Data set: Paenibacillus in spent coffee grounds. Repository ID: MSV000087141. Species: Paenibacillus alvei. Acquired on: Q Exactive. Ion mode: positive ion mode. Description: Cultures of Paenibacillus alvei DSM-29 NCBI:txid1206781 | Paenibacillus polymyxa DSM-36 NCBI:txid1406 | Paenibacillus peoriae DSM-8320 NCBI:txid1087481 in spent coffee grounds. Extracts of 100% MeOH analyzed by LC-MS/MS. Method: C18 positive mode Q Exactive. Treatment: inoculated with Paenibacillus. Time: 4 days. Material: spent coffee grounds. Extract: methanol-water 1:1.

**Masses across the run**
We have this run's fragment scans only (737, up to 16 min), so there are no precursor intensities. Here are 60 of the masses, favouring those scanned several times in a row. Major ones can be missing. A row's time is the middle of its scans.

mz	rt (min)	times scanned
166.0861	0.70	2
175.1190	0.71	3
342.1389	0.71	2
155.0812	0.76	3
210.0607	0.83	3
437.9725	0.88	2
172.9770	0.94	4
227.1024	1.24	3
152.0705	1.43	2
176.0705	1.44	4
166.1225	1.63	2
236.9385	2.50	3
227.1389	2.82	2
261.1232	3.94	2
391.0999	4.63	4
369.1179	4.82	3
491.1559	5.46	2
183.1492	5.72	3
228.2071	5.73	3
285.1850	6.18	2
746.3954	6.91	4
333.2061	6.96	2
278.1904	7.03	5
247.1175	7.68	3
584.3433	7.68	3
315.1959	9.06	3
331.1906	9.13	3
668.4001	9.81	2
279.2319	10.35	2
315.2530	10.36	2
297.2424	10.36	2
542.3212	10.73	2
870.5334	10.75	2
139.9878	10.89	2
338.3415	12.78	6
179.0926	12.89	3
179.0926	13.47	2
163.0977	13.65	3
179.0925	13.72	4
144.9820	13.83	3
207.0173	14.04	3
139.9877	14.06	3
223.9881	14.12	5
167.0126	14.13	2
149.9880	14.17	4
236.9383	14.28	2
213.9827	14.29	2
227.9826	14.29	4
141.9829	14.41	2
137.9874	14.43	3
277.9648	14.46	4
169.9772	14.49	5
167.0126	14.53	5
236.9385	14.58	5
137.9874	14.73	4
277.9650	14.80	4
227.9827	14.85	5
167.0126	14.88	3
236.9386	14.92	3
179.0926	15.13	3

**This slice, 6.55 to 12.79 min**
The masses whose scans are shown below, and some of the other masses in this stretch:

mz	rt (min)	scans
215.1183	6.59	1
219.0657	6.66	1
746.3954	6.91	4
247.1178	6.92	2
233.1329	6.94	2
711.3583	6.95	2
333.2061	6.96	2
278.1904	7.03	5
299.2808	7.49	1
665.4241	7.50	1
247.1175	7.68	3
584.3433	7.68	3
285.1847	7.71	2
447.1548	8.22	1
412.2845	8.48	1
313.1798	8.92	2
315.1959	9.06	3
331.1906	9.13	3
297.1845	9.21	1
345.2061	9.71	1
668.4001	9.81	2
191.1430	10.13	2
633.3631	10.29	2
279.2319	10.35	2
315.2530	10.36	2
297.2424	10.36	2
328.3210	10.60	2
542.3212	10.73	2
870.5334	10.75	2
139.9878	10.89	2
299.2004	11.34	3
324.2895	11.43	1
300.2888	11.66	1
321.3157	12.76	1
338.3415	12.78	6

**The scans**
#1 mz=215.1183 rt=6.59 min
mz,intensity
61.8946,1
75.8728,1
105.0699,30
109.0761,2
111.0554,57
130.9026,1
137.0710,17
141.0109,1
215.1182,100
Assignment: The ion is C13H15N2O+.
Assigned peaks: 215.1182: C13H15N2O+ (precursor) | 137.0710: C7H9N2O+ (loss of C6H6) | 111.0554: C5H7N2O+ | 105.0699: C8H9+

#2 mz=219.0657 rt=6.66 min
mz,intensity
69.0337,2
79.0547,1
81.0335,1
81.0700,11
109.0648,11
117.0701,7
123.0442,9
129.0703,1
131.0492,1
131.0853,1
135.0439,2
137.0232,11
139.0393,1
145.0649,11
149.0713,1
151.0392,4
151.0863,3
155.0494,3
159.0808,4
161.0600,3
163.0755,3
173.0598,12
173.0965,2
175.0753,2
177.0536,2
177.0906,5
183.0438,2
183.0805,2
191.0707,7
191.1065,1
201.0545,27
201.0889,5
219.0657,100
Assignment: The ion is C12H11O4+.
Assigned peaks: 219.0657: C12H11O4+ (precursor) | 201.0545: C12H9O3+ (loss of H2O) | 191.0707: C11H11O3+ (loss of CO) | 183.0438: C12H7O2+ (loss of 2 H2O) | 175.0753: C11H11O2+ (loss of CO2) | 173.0598: C11H9O2+ (loss of CH2O2) | 163.0755: C10H11O2+ (loss of C2O2) | 161.0600: C10H9O2+ (loss of C2H2O2) | 155.0494: C11H7O+ (loss of CH2O2 + H2O) | 151.0392: C8H7O3+ (loss of C4H4O) | 145.0649: C10H9O+ (loss of C2H2O3) | 139.0393: C7H7O3+ (loss of C5H4O) | 137.0232: C7H5O3+ (loss of C5H6O) | 135.0439: C8H7O2+ (loss of C4H4O2) | 131.0492: C9H7O+ (loss of C3H4O3) | 129.0703: C10H9+ (loss of C2H2O4) | 123.0442: C7H7O2+ (loss of C5H4O2) | 117.0701: C9H9+ | 81.0335: C5H5O+ | 79.0547: C6H7+ | 69.0337: C4H5O+

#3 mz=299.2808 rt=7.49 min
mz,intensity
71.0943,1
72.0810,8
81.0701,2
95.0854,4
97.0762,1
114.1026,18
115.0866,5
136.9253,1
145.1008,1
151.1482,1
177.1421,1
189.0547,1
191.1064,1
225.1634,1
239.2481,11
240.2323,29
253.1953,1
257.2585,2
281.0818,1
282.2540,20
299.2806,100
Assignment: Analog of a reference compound (CCCCCCCCCCCCCC(=O)NCCCCN=C(N)N); mass difference -42.0470, -C3H6. (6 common, 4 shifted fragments) That gives C16H34N4O ([M+H]+). Most simply C3H6 fewer (shorter chain), position undetermined.
Assigned peaks: 299.2806: C16H35N4O+ (precursor) | 282.2540: C16H32N3O+ (loss of NH3) | 257.2585: C15H33N2O+ (loss of CH2N2) | 240.2323: C15H30NO+ (loss of CH5N3) | 239.2481: C15H31N2+ (loss of CH4N2O) | 115.0866: C5H11N2O+ | 114.1026: C5H12N3+ | 97.0762: C5H9N2+ | 95.0854: C7H11+ | 81.0701: C6H9+ | 72.0810: C4H10N+

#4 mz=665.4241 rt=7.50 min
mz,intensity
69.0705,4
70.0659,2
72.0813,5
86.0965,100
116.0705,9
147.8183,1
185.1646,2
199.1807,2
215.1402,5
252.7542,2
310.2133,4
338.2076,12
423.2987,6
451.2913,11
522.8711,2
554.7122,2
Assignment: Likely formula C33H56N6O8 ([M+H]+, ion C33H57N6O8+).
Assigned peaks: 451.2913: C23H39N4O5+ | 338.2076: C17H28N3O4+ | 310.2133: C16H28N3O3+ | 116.0705: C5H10NO2+ | 86.0965: C5H12N+ | 72.0813: C4H10N+ | 69.0705: C5H9+

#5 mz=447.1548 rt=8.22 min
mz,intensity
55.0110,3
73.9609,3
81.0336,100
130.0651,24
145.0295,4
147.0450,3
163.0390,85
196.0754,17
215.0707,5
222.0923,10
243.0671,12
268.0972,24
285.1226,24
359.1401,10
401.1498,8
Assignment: Likely formula C25H22N2O6 ([M+H]+, ion C25H23N2O6+).
Chance of each structure for C25H22N2O6 [M+H]+: O=C(O)C(Cc1c[nH]c2ccccc12)N(Cc1ccco1)C(=O)C=Cc1ccc(O)c(O)c1 (in silico): 0.22 | other: 0.78
Assigned peaks: 401.1498: C24H21N2O4+ (loss of CH2O2) | 359.1401: C22H19N2O3+ (loss of C3H4O3) | 285.1226: C16H17N2O3+ | 268.0972: C16H14NO3+ | 243.0671: C17H9NO+• | 222.0923: C15H12NO+ | 215.0707: C13H11O3+ | 196.0754: C13H10NO+ | 163.0390: C9H7O3+ | 130.0651: C9H8N+ | 81.0336: C5H5O+

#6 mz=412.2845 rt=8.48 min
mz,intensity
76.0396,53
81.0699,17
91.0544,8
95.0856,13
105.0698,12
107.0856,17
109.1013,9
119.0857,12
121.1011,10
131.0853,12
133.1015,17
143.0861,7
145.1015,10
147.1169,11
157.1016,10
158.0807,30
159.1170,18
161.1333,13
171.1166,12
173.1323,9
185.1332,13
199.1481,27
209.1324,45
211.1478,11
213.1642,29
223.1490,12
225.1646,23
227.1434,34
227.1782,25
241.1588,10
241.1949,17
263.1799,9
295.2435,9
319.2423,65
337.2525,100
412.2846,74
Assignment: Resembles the [M+H-2H2O]+ spectrum of glycodeoxycholic acid (CC(CCC(=O)NCC(=O)O)C1CCC2C3CCC4CC(O)CCC4(C)C3CC(O)C12C, m/z 414.3003); the precursor differs by -H2. (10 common, 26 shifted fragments) Ion formula C26H38NO3+. The link is tentative.
Assigned peaks: 412.2846: C26H38NO3+ (precursor) | 337.2525: C24H33O+ (loss of C2H5NO2) | 319.2423: C24H31+ (loss of C2H7NO3) | 241.1949: C18H25+ | 241.1588: C17H21O+ | 227.1434: C16H19O+ | 225.1646: C17H21+ | 223.1490: C17H19+ | 213.1642: C16H21+ | 211.1478: C16H19+ | 209.1324: C16H17+ | 199.1481: C15H19+ | 185.1332: C14H17+ | 173.1323: C13H17+ | 171.1166: C13H15+ | 161.1333: C12H17+ | 159.1170: C12H15+ | 158.0807: C7H12NO3+ | 157.1016: C12H13+ | 147.1169: C11H15+ | 145.1015: C11H13+ | 143.0861: C11H11+ | 133.1015: C10H13+ | 131.0853: C10H11+ | 121.1011: C9H13+ | 119.0857: C9H11+ | 109.1013: C8H13+ | 107.0856: C8H11+ | 105.0698: C8H9+ | 95.0856: C7H11+ | 91.0544: C7H7+ | 81.0699: C6H9+ | 76.0396: C2H6NO2+

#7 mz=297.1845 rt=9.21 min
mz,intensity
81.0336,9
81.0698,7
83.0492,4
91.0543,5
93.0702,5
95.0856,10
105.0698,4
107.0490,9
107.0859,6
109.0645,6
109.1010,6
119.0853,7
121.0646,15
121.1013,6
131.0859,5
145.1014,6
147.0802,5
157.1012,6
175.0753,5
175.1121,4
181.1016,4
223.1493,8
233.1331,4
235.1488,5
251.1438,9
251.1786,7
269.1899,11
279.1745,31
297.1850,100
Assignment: The ion is C20H25O2+.
Assigned peaks: 297.1850: C20H25O2+ (precursor) | 279.1745: C20H23O+ (loss of H2O) | 269.1899: C19H25O+ (loss of CO) | 251.1786: C19H23+ (loss of CH2O2) | 251.1438: C18H19O+ (loss of C2H6O) | 235.1488: C18H19+ (loss of C2H6O2) | 233.1331: C18H17+ | 181.1016: C14H13+ | 175.1121: C12H15O+ | 175.0753: C11H11O2+ | 157.1012: C12H13+ | 147.0802: C10H11O+ | 145.1014: C11H13+ | 131.0859: C10H11+ | 121.1013: C9H13+ | 121.0646: C8H9O+ | 119.0853: C9H11+ | 109.1010: C8H13+ | 109.0645: C7H9O+ | 107.0859: C8H11+ | 107.0490: C7H7O+ | 105.0698: C8H9+ | 95.0856: C7H11+ | 93.0702: C7H9+ | 91.0543: C7H7+ | 83.0492: C5H7O+ | 81.0698: C6H9+ | 81.0336: C5H5O+

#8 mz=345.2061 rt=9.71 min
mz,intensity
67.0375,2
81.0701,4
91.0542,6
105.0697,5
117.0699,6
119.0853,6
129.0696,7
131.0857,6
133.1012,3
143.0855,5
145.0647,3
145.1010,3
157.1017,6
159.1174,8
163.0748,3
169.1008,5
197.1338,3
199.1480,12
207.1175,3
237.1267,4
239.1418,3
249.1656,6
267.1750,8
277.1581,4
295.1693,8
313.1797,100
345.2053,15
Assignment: The ion is C21H29O4+.
Assigned peaks: 345.2053: C21H29O4+ (precursor) | 313.1797: C20H25O3+ (loss of CH4O) | 295.1693: C20H23O2+ | 277.1581: C20H21O+ | 267.1750: C19H23O+ (loss of C2H6O3) | 199.1480: C15H19+ | 169.1008: C13H13+ | 159.1174: C12H15+ | 157.1017: C12H13+ | 143.0855: C11H11+ | 131.0857: C10H11+ | 129.0696: C10H9+ | 119.0853: C9H11+ | 117.0699: C9H9+ | 105.0697: C8H9+ | 91.0542: C7H7+ | 81.0701: C6H9+

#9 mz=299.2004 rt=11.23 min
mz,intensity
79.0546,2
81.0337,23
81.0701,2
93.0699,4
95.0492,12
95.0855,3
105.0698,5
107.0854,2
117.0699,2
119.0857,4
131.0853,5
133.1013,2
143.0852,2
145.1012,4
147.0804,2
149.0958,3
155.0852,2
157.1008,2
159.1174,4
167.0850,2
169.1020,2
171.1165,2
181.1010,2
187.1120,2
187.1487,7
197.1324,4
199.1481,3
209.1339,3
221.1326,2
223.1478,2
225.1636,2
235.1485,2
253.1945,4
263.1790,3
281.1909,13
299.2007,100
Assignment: The ion is C20H27O2+.
Assigned peaks: 299.2007: C20H27O2+ (precursor) | 281.1909: C20H25O+ (loss of H2O) | 263.1790: C20H23+ (loss of 2 H2O) | 253.1945: C19H25+ (loss of CH2O2) | 235.1485: C18H19+ | 225.1636: C17H21+ (loss of C3H6O2) | 223.1478: C17H19+ (loss of C3H8O2) | 221.1326: C17H17+ | 199.1481: C15H19+ | 197.1324: C15H17+ | 187.1487: C14H19+ | 187.1120: C13H15O+ | 181.1010: C14H13+ | 171.1165: C13H15+ | 169.1020: C13H13+ | 167.0850: C13H11+ | 159.1174: C12H15+ | 157.1008: C12H13+ | 155.0852: C12H11+ | 149.0958: C10H13O+ | 147.0804: C10H11O+ | 145.1012: C11H13+ | 143.0852: C11H11+ | 133.1013: C10H13+ | 131.0853: C10H11+ | 119.0857: C9H11+ | 117.0699: C9H9+ | 107.0854: C8H11+ | 105.0698: C8H9+ | 95.0855: C7H11+ | 95.0492: C6H7O+ | 93.0699: C7H9+ | 81.0701: C6H9+ | 81.0337: C5H5O+ | 79.0546: C6H7+

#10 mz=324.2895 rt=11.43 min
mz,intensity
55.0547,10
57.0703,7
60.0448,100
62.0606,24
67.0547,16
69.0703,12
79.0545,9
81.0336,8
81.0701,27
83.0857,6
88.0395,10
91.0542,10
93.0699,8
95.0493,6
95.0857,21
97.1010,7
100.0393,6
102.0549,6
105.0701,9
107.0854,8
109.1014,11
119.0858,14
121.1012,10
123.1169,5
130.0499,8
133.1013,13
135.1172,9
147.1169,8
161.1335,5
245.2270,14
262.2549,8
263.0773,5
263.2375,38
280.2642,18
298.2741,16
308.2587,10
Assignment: The ion is C20H38NO2+.
Assigned peaks: 308.2587: C19H34NO2+ (loss of CH4) | 298.2741: C18H36NO2+ (loss of C2H2) | 280.2642: C18H34NO+ (loss of C2H4O) | 263.2375: C18H31O+ (loss of C2H7NO) | 245.2270: C18H29+ | 161.1335: C12H17+ | 147.1169: C11H15+ | 135.1172: C10H15+ | 133.1013: C10H13+ | 123.1169: C9H15+ | 121.1012: C9H13+ | 119.0858: C9H11+ | 109.1014: C8H13+ | 107.0854: C8H11+ | 105.0701: C8H9+ | 102.0549: C4H8NO2+ | 100.0393: C4H6NO2+ | 97.1010: C7H13+ | 95.0857: C7H11+ | 95.0493: C6H7O+ | 93.0699: C7H9+ | 91.0542: C7H7+ | 88.0395: C3H6NO2+ | 83.0857: C6H11+ | 81.0701: C6H9+ | 81.0336: C5H5O+ | 79.0545: C6H7+ | 69.0703: C5H9+ | 67.0547: C5H7+ | 62.0606: C2H8NO+ | 60.0448: C2H6NO+ | 57.0703: C4H9+ | 55.0547: C4H7+

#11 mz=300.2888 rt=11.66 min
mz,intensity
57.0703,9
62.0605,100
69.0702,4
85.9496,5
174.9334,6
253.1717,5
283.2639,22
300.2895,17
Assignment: Lipid: NAE 16:0 (C18H37NO2, [M+H]+).
Assigned peaks: 300.2895: C18H38NO2+ (precursor) | 283.2639: C18H35O2+ (loss of NH3) | 69.0702: C5H9+ | 62.0605: C2H8NO+ | 57.0703: C4H9+

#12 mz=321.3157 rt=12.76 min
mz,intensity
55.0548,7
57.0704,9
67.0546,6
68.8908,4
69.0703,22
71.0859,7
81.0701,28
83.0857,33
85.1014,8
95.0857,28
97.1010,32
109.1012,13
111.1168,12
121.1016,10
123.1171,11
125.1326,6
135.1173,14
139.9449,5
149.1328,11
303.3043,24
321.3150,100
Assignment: The ion is C22H41O+. Possibly formed in the source.
Assigned peaks: 321.3150: C22H41O+ (precursor) | 303.3043: C22H39+ (loss of H2O) | 149.1328: C11H17+ | 135.1173: C10H15+ | 125.1326: C9H17+ | 123.1171: C9H15+ | 121.1016: C9H13+ | 111.1168: C8H15+ | 109.1012: C8H13+ | 97.1010: C7H13+ | 95.0857: C7H11+ | 85.1014: C6H13+ | 83.0857: C6H11+ | 81.0701: C6H9+ | 71.0859: C5H11+ | 69.0703: C5H9+ | 67.0546: C5H7+ | 57.0704: C4H9+ | 55.0548: C4H7+

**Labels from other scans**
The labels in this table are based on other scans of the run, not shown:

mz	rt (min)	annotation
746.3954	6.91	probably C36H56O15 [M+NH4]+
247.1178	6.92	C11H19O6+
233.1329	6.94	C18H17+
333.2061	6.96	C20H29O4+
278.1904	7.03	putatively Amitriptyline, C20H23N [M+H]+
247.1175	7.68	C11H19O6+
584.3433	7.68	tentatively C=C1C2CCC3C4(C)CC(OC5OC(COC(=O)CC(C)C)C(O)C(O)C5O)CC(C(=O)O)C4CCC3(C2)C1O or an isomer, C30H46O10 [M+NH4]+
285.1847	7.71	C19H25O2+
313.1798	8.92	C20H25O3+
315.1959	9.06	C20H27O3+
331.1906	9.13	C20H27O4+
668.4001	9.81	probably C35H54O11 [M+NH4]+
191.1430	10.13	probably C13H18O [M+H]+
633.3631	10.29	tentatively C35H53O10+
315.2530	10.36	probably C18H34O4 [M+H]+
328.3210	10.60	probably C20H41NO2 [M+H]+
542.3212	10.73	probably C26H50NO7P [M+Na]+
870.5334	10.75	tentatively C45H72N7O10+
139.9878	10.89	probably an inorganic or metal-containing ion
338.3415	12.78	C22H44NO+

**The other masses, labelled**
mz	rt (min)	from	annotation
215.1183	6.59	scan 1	C13H15N2O+
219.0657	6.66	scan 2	C12H11O4+
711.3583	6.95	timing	probably [M+H-H2O]+ of the molecule that gives 746.3954 (C36H56O15)
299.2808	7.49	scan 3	probably C16H34N4O [M+H]+
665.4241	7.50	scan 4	probably C33H56N6O8 [M+H]+
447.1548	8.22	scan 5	probably C25H22N2O6 [M+H]+
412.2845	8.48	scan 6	C26H38NO3+
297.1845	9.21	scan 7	C20H25O2+
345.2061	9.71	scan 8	C21H29O4+
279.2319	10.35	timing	probably [M+H-2H2O]+ of the molecule that gives 315.2530 (C18H34O4)
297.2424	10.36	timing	probably [M+H-H2O]+ of the molecule that gives 315.2530 (C18H34O4)
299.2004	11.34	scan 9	C20H27O2+
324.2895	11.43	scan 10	C20H38NO2+
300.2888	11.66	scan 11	NAE 16:0, C18H37NO2 [M+H]+
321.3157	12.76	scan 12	C22H41O+

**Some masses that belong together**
- At 6.91 min, 2 masses probably come from one molecule, C36H56O15: 746.3954 [M+NH4]+ and 711.3583 [M+H-H2O]+.
- At 10.36 min, 3 masses probably come from one molecule, C18H34O4: 315.2530 [M+H]+, 297.2424 [M+H-H2O]+ and 279.2319 [M+H-2H2O]+.